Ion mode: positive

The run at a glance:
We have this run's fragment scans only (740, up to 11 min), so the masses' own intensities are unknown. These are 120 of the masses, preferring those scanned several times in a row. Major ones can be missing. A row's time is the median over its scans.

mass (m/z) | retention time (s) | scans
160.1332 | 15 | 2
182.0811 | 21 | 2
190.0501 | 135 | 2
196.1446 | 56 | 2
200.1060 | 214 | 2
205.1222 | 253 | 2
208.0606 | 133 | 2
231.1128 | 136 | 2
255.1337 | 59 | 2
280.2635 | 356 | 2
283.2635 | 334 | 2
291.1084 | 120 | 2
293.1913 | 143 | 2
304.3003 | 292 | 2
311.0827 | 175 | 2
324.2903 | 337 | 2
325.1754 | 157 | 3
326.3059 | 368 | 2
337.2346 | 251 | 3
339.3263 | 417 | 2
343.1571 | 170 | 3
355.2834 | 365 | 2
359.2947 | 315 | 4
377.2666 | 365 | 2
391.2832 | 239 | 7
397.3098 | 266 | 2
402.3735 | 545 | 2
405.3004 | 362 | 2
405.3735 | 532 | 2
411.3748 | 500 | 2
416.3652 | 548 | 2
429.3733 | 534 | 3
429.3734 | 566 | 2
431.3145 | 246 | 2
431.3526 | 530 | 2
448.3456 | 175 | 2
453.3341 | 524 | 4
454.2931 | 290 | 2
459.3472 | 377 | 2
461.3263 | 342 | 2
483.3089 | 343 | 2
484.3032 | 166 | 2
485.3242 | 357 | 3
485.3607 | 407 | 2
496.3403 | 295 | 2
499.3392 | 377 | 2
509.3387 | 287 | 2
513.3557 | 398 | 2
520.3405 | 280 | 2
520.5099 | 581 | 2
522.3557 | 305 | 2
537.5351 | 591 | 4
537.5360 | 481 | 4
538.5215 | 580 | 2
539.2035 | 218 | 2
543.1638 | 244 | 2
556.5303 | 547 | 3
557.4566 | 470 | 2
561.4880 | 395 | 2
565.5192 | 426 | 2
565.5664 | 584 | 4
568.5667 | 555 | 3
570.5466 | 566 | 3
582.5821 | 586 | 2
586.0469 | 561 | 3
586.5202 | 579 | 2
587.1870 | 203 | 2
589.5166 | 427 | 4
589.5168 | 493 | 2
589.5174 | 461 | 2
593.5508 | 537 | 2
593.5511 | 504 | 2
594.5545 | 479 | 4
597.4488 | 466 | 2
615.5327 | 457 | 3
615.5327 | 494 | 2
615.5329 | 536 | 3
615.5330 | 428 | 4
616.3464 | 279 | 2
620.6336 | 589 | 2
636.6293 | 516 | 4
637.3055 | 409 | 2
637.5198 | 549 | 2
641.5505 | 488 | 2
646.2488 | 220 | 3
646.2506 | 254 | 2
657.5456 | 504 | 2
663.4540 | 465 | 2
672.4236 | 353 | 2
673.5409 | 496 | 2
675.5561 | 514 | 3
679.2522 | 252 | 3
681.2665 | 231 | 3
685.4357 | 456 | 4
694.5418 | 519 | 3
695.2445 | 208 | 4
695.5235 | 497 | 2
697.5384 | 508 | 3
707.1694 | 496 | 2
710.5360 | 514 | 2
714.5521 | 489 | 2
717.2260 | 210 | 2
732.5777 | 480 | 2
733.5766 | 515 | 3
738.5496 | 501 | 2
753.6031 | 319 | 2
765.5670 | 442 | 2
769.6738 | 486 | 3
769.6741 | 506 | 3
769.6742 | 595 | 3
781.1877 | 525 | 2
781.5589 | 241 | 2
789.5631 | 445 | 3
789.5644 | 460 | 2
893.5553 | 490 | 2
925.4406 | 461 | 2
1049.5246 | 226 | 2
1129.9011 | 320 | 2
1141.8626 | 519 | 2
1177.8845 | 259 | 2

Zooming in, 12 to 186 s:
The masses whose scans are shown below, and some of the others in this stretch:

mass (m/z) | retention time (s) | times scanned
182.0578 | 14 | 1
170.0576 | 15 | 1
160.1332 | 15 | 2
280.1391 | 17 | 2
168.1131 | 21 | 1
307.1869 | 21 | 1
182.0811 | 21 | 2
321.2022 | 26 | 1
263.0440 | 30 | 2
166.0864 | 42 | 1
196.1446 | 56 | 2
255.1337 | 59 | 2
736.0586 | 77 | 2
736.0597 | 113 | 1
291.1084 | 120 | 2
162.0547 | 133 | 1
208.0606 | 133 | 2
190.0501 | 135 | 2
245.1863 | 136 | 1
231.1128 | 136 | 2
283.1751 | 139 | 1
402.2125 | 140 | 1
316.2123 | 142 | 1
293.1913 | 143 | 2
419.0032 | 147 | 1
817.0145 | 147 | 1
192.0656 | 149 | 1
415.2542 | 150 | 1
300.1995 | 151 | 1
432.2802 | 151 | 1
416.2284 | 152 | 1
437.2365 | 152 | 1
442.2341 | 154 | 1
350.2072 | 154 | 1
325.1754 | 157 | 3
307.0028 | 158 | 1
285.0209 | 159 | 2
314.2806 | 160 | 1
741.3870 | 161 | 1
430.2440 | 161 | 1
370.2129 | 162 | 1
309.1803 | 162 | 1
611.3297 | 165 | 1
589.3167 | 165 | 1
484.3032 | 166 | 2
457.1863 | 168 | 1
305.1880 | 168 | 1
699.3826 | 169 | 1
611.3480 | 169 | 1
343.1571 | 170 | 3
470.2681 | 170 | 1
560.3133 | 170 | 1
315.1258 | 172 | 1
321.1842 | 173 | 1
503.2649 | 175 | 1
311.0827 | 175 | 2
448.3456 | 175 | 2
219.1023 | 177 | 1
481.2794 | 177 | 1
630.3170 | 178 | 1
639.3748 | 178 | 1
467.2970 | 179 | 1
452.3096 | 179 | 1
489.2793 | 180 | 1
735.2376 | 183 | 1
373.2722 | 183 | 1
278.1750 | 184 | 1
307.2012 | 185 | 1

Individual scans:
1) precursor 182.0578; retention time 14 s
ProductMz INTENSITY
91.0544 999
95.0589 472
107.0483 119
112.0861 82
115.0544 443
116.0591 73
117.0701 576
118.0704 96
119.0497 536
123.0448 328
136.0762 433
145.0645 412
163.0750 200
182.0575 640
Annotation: By mass alone: 123.0448 C7H7O2+, 117.0701 C9H9+, 115.0544 C9H7+, 91.0544 C7H7+. Possible markers: 91.0544 (benzyl or tropylium). Tentative formulas, best first: C5H13NO4P+ 0.13. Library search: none.

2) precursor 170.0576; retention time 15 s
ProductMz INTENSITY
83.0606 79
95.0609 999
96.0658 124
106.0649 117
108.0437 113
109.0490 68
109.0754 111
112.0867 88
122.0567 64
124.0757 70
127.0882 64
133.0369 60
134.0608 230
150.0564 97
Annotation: Tentative composition C6H13KNO2+. Another ion of the same compound would help confirm this. Some main peaks are unassigned, so the spectrum may be mixed.

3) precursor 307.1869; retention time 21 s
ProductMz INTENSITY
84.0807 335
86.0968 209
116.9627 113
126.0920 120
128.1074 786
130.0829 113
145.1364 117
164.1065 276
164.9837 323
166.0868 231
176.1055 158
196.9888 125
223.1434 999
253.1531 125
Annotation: Ion C13H27N2O6+, likely [M+H]+ of C13H26N2O6; structure open. This scan alone may not settle the call.
Fragment ions:
- 253.1531 C13H21N2O3+ (3 H2O lost)
- 223.1434 C12H19N2O2+
- 166.0868 C9H12NO2+
- 164.1065 C10H14NO+
- 128.1074 C7H14NO+
- 126.0920 C7H12NO+
- 86.0968 C5H12N+
- 84.0807 C5H10N+
Chance of each structure for C13H26N2O6 [M+H]+:
- CC(=O)NCCCCCNCC(=O)C(O)C(O)C(O)CO (in silico): 0.14
- CC(=O)NCCCCCNC(C=O)C(O)C(O)C(O)CO (in silico): 0.05
- not listed: 0.81

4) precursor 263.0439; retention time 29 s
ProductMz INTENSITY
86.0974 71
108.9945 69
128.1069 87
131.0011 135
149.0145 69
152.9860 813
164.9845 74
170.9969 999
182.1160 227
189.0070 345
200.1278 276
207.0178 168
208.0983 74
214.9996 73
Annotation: Likely metal adduct ion.

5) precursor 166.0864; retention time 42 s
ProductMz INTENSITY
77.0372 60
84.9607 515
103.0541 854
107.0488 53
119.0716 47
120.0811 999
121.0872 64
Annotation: Likely Phenylalanine, NC(Cc1ccccc1)C(=O)O (C9H11NO2, [M+H]+). Likely class: Carboxylic acids and derivatives.
Fragment ions:
- 120.0811 C8H10N+ phenylalanine immonium
- 107.0488 C7H7O+ (C2H5NO lost)
- 103.0541 C8H7+ (CH5NO2 lost)
Chance of each structure for C9H11NO2 [M+H]+:
- Phenylalanine, NC(Cc1ccccc1)C(=O)O: 0.89
- not listed: 0.11

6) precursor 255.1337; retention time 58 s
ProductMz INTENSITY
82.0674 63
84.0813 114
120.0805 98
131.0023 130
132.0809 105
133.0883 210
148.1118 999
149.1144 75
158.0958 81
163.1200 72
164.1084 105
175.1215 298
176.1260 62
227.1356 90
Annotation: Ion C12H19N2O4+, likely [M+H]+ of C12H18N2O4; structure open.
Fragment ions:
- 158.0958 C11H12N+
- 148.1118 C10H14N+
- 133.0883 C9H11N+•
- 132.0809 C9H10N+
- 120.0805 C8H10N+
- 84.0813 C5H10N+

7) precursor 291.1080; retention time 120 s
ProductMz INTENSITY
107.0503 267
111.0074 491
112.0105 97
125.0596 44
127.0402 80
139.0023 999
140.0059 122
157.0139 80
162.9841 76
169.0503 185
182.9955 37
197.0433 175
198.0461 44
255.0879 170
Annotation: Mass differences fit 2 H2O to 255.0879. Tentative formulas, best first: C12H19O8+ 0.72. If right, neutral C12H18O8, [M+H]+. Under C12H19O8+: assigned ions: 255.0879 C12H15O6+, 197.0433 C9H9O5+, 169.0503 C8H9O4+, 157.0139 C6H5O5+, 125.0596 C7H9O2+, 111.0074 C5H3O3+. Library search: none.

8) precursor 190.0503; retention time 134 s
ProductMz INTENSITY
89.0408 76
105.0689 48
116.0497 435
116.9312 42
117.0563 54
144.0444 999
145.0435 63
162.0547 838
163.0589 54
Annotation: Likely Kynurenic acid, O=C(O)c1cc(=O)c2ccccc2[nH]1 (C10H7NO3, [M+H]+). Likely class: Quinolines and derivatives.
Fragment ions:
- 162.0547 C9H8NO2+ (CO lost)
- 144.0444 C9H6NO+ (CH2O2 lost)
- 116.0497 C8H6N+ (C2H2O3 lost)
Chance of each structure for C10H7NO3 [M+H]+:
- Kynurenic acid, O=C(O)c1cc(=O)c2ccccc2[nH]1: 0.77
- 8-hydroxy-2-quinolinecarboxylic acid, O=C(O)c1ccc2cccc(O)c2n1: 0.05
- not listed: 0.18

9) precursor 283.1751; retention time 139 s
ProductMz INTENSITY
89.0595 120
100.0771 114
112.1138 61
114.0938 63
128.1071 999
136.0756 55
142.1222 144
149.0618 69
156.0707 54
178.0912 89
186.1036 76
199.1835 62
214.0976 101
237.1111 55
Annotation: Tentative composition C12H27O7+. This scan alone may not settle the call. Some main peaks are unassigned, so the spectrum may be mixed.

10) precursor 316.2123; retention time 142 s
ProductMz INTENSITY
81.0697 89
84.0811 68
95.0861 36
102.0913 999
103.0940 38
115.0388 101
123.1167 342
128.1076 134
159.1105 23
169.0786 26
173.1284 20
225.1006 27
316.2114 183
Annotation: Ion C16H30NO5+, likely [M+H]+ of C16H29NO5; structure open. Likely class: Fatty Acyls.
Fragment ions:
- 316.2114 C16H30NO5+ (precursor)
- 128.1076 C7H14NO+
- 123.1167 C9H15+
- 115.0388 C5H7O3+
- 102.0913 C5H12NO+
- 84.0811 C5H10N+
- 81.0697 C6H9+
Chance of each structure for C16H29NO5 [M+H]+:
- COC(=O)CCC(=O)OCCN1C(C)(C)CC(O)CC1(C)C: 0.11
- CC1(C)CC(OC(=O)CCCC(=O)O)CC(C)(C)N1CCO (in silico): 0.03
- COC(=O)CCC(=O)OC1CC(C)(C)N(CCO)C(C)(C)C1 (in silico): 0.03
- not listed: 0.83

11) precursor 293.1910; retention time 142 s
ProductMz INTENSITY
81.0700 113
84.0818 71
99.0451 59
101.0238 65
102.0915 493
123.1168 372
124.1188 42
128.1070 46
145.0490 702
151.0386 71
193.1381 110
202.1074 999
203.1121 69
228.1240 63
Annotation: By mass alone: 123.1168 C9H15+, 84.0818 C5H10N+, 81.0700 C6H9+. No confident formula. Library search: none.

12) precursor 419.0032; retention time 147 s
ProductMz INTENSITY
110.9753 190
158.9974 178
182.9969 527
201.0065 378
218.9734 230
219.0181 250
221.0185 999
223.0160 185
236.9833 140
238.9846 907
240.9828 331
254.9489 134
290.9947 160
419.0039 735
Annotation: [M+Na]+ of C12H19Cl3O8; probably Sucralose, OCC1OC(OC2(CCl)OC(CCl)C(O)C2O)C(O)C(O)C1Cl or a near isomer. Likely class: Organooxygen compounds.
Fragment ions:
- 419.0039 C12H19Cl3NaO8+ (precursor)
- 290.9947 C9H14Cl3O4+
- 240.9828 C11H7Cl2O2+
- 238.9846 C6H10Cl2NaO4+
- 223.0160 C11H8ClO3+
- 221.0185 C6H11ClNaO5+
- 110.9753 C3H5Cl2+
Chance of each structure for C12H19Cl3O8 [M+Na]+:
- Sucralose, OCC1OC(OC2(CCl)OC(CCl)C(O)C2O)C(O)C(O)C1Cl: 0.31
- OC1C(CCl)OC(OC2(CCl)OC(CCl)C(O)C2O)C(O)C1O: 0.18
- OCC1OC(CCl)(OC2OC(CCl)C(Cl)C(O)C2O)C(O)C1O: 0.12
- OCC1(OC2OC(CCl)C(Cl)C(O)C2O)OC(CCl)C(O)C1O: 0.11
- CC1(OC2OC(CO)C(Cl)C(O)C2O)OC(C(Cl)Cl)C(O)C1O: 0.08
- not listed: 0.20

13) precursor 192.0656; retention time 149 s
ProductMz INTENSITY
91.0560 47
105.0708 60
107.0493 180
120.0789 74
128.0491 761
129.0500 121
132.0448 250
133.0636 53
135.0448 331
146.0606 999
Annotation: Likely (2-oxo-2,3-dihydro-1H-indol-3-yl)acetic acid, O=C(O)CC1C(O)=Nc2ccccc21 (C10H9NO3, [M+H]+). Likely class: Indoles and derivatives.
Fragment ions:
- 146.0606 C9H8NO+ (CH2O2 lost)
- 135.0448 C8H7O2+ (C2H3NO lost)
- 132.0448 C8H6NO+ from *C1C(O)=Nc2ccccc21
- 128.0491 C9H6N+ (CH2O2 + H2O lost)
- 107.0493 C7H7O+ (C3H3NO2 lost)
- 105.0708 C8H9+ (C2HNO3 lost)
Chance of each structure for C10H9NO3 [M+H]+:
- (2-oxo-2,3-dihydro-1H-indol-3-yl)acetic acid, O=C(O)CC1C(O)=Nc2ccccc21: 0.85
- not listed: 0.15

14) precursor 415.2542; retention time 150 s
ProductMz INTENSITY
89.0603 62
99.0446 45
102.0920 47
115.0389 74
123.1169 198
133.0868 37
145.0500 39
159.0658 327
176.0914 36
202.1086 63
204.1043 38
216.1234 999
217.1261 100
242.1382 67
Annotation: Composition C18H39O10+; not identified further. Some main peaks are unassigned, so the spectrum may be mixed.

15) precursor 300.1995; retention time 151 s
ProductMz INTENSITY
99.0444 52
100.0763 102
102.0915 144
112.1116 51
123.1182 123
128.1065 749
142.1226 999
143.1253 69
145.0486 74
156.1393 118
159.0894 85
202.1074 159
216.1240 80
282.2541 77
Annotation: By mass alone: 112.1116 C7H14N+, 100.0763 C5H10NO+, 99.0444 C5H7O2+. Tentative formulas, best first: C16H30NO2S+ 0.22. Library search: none.

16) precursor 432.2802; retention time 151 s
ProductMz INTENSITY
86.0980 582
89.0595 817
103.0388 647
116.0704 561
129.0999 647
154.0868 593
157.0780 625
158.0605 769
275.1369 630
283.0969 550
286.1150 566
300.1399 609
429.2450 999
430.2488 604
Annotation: Composition C18H42NO10+; not identified further. This scan alone may not settle the call.

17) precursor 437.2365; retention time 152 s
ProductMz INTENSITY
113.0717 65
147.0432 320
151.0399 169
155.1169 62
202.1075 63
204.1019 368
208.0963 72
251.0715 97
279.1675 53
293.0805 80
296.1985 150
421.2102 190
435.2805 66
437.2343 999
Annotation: Tentative composition C18H38NaO10+. Another ion of the same compound would help confirm this.

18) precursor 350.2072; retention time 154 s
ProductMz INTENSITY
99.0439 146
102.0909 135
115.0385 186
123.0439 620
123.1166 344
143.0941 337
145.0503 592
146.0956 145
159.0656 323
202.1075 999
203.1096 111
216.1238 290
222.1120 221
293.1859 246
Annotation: By mass alone: 146.0956 C10H12N+, 123.1166 C9H15+, 115.0385 C5H7O3+. Tentative formulas, best first: C18H28N3O4+ 0.42. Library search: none.

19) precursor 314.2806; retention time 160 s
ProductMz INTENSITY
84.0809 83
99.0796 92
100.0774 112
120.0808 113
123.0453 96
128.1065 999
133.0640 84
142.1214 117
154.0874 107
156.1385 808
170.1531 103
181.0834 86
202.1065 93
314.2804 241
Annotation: Tentative composition C17H36N3O2+.
Fragment ions:
- 314.2804 C17H36N3O2+ (precursor)
- 170.1531 C10H20NO+
- 156.1385 C9H18NO+
- 133.0640 C9H9O+
- 128.1065 C7H14NO+
- 120.0808 C8H10N+
- 99.0796 C6H11O+
- 84.0809 C5H10N+

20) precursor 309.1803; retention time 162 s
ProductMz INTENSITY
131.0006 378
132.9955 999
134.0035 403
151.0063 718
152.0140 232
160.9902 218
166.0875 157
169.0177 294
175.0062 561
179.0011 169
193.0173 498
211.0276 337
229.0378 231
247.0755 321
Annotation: No confident formula. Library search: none.

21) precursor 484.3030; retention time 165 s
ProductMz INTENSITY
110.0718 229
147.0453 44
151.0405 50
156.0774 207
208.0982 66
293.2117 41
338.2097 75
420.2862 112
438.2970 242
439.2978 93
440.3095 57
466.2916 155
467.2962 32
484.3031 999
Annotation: Mass differences fit H2O to 466.2916, CH2O2 to 438.2970, CH2O2 + H2O to 420.2862. No confident formula. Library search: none.

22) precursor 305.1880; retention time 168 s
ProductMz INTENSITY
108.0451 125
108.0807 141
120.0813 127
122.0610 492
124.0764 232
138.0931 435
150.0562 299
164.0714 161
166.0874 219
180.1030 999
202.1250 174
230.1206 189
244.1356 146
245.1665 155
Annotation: Tentative composition C17H25N2O3+. This scan alone may not settle the call.
Fragment ions:
- 180.1030 C10H14NO2+
- 164.0714 C9H10NO2+
- 124.0764 C7H10NO+
- 122.0610 C7H8NO+
- 120.0813 C8H10N+
- 108.0807 C7H10N+
- 108.0451 C6H6NO+

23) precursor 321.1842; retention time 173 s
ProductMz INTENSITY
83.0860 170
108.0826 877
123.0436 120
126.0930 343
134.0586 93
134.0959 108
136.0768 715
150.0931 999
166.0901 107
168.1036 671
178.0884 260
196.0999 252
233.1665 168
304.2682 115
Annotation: By mass alone: 134.0959 C9H12N+, 83.0860 C6H11+. No confident formula. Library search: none.

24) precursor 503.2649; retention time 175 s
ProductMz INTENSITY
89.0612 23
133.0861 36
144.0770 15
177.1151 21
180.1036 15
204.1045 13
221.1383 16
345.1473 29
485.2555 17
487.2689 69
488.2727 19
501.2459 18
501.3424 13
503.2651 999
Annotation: Mass differences fit H2O to 485.2555. No confident formula. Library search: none.

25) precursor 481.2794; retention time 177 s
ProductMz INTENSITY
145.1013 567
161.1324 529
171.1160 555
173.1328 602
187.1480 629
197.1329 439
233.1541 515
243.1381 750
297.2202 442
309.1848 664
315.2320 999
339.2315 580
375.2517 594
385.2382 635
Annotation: Tentative composition C26H41O8+.
Fragment ions:
- 385.2382 C24H33O4+
- 375.2517 C23H35O4+
- 339.2315 C23H31O2+
- 315.2320 C21H31O2+
- 297.2202 C21H29O+
- 243.1381 C16H19O2+
- 233.1541 C15H21O2+
- 197.1329 C15H17+
- 187.1480 C14H19+
- 173.1328 C13H17+
- 171.1160 C13H15+
- 161.1324 C12H17+
- 145.1013 C11H13+

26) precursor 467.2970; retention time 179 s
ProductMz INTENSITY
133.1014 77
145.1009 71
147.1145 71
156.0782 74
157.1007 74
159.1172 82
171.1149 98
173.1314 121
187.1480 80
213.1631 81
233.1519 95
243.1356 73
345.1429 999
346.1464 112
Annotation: By mass alone: 159.1172 C12H15+, 157.1007 C12H13+, 145.1009 C11H13+, 133.1014 C10H13+. No confident formula. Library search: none.

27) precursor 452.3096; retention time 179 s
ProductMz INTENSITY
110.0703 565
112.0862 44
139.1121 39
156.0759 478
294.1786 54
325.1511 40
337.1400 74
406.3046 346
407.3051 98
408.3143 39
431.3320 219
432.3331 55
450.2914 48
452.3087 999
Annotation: Ion C24H42N3O5+, likely [M+H]+ of C24H41N3O5; structure open. Likely class: Carboxylic acids and derivatives.
Fragment ions:
- 452.3087 C24H42N3O5+ (precursor)
- 406.3046 C23H40N3O3+ (CH2O2 lost)
- 156.0759 C6H10N3O2+
- 139.1121 C9H15O+
- 112.0862 C5H10N3+
- 110.0703 C5H8N3+
Chance of each structure for C24H41N3O5 [M+H]+:
- O=C(O)CCCCCCCCCCCCCCCCC(=O)NC(Cc1cnc[nH]1)C(=O)O (in silico): 0.12
- O=C(CCCCCCCC1OC1CCCCCCCCO)NC(Cc1cnc[nH]1)C(=O)O (in silico): 0.04
- not listed: 0.84

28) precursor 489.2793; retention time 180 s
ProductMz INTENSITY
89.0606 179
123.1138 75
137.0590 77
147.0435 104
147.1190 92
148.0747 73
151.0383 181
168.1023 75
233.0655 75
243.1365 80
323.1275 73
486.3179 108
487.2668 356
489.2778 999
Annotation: By mass alone: 89.0606 C4H9O2+. Possible markers: 89.0606 (polyethylene glycol unit). No confident formula. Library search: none.

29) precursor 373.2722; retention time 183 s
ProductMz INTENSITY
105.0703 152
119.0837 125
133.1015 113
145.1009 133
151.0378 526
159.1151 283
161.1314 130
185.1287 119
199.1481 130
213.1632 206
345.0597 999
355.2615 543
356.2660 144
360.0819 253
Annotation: Tentative composition C24H37O3+.

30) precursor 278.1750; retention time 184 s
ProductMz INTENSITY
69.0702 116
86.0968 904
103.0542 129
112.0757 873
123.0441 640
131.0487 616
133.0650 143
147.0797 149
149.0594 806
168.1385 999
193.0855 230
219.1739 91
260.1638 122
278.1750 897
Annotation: Likely O=C(CCCCc1ccc(O)c(O)c1)N1CCCCC1 (C16H23NO3, [M+H]+). Likely class: Piperidines.
Fragment ions:
- 278.1750 C16H24NO3+ (precursor)
- 260.1638 C16H22NO2+ (H2O lost)
- 219.1739 C15H23O+ (CHNO2 lost)
- 193.0855 C11H13O3+ from *C(=O)CCCCc1ccc(O)c(O)c1
- 168.1385 C10H18NO+ from *CCCCC(=O)N1CCCCC1
- 149.0594 C9H9O2+
- 147.0797 C10H11O+
- 133.0650 C9H9O+
- 131.0487 C9H7O+
- 123.0441 C7H7O2+ from *Cc1ccc(O)c(O)c1
- 112.0757 C6H10NO+ from *C(=O)N1CCCCC1
- 103.0542 C8H7+
- 86.0968 C5H12N+ from *N1CCCCC1
- 69.0702 C5H9+
Chance of each structure for C16H23NO3 [M+H]+:
- O=C(CCCCc1ccc(O)c(O)c1)N1CCCCC1: 0.75
- not listed: 0.25

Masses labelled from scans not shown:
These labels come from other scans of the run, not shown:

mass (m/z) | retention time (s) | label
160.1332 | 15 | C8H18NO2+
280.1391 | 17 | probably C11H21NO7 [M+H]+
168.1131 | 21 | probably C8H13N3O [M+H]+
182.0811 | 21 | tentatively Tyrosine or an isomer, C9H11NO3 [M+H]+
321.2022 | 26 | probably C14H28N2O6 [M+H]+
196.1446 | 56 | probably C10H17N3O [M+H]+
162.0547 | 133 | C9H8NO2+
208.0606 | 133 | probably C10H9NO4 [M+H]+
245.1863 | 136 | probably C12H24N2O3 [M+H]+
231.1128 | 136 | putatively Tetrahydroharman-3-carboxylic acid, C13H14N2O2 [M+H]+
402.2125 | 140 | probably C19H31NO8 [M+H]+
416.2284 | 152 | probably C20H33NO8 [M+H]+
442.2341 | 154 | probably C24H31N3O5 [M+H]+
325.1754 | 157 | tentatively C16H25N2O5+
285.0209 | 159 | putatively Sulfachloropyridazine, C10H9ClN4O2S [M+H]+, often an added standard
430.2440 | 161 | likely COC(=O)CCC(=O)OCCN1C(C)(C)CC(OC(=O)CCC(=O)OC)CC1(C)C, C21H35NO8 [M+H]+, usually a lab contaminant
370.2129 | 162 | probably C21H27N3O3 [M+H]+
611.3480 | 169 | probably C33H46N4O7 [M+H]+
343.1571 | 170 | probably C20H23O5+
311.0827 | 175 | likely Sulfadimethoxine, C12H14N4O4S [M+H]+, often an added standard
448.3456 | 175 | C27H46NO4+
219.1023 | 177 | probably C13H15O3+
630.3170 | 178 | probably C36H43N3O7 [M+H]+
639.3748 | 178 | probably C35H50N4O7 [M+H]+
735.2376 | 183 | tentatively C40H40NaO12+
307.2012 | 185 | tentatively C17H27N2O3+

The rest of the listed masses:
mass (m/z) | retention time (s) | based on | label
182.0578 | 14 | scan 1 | no label
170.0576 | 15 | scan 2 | tentatively C6H13KNO2+ (the spectrum may be mixed)
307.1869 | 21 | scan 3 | probably C13H26N2O6 [M+H]+
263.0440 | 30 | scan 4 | probably a metal adduct ion
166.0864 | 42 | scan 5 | likely Phenylalanine, C9H11NO2 [M+H]+
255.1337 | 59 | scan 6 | probably C12H18N2O4 [M+H]+
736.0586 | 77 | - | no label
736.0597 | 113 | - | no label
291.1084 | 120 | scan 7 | no label
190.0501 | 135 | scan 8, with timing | likely Kynurenic acid, C10H7NO3 [M+H]+, though it may just be [M+H-H2O]+ of the molecule that gives 208.0606 (C10H9NO4)
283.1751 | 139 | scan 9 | tentatively C12H27O7+ (the spectrum may be mixed)
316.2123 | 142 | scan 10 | probably C16H29NO5 [M+H]+
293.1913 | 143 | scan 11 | no label
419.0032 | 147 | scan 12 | likely Sucralose or an isomer, C12H19Cl3O8 [M+Na]+
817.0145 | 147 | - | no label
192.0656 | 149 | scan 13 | likely (2-oxo-2,3-dihydro-1H-indol-3-yl)acetic acid, C10H9NO3 [M+H]+
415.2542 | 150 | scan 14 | probably C18H39O10+ (the spectrum may be mixed)
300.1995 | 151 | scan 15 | no label
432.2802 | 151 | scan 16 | probably C18H42NO10+
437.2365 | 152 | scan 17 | tentatively C18H38NaO10+
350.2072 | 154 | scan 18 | no label
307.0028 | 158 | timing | probably [M+Na]+ of the molecule that gives 285.0209 (putatively Sulfachloropyridazine), often an added standard
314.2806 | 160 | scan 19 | tentatively C17H36N3O2+
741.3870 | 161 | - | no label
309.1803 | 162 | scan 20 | no label
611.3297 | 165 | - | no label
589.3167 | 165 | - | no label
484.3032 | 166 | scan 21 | no label
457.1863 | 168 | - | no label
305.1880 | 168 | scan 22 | tentatively C17H25N2O3+
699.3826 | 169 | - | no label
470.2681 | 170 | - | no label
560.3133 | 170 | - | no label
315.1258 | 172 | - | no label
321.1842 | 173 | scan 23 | no label
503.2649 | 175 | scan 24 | no label
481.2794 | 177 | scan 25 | tentatively C26H41O8+
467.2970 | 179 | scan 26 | no label
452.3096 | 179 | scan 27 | probably C24H41N3O5 [M+H]+
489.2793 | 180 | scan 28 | no label
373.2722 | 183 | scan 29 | tentatively C24H37O3+
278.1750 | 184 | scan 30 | likely O=C(CCCCc1ccc(O)c(O)c1)N1CCCCC1, C16H23NO3 [M+H]+

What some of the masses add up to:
- At 159 s, 2 masses probably come from one molecule, putatively Sulfachloropyridazine (C10H9ClN4O2S), often an added standard: 285.0209 [M+H]+ and 307.0028 [M+Na]+.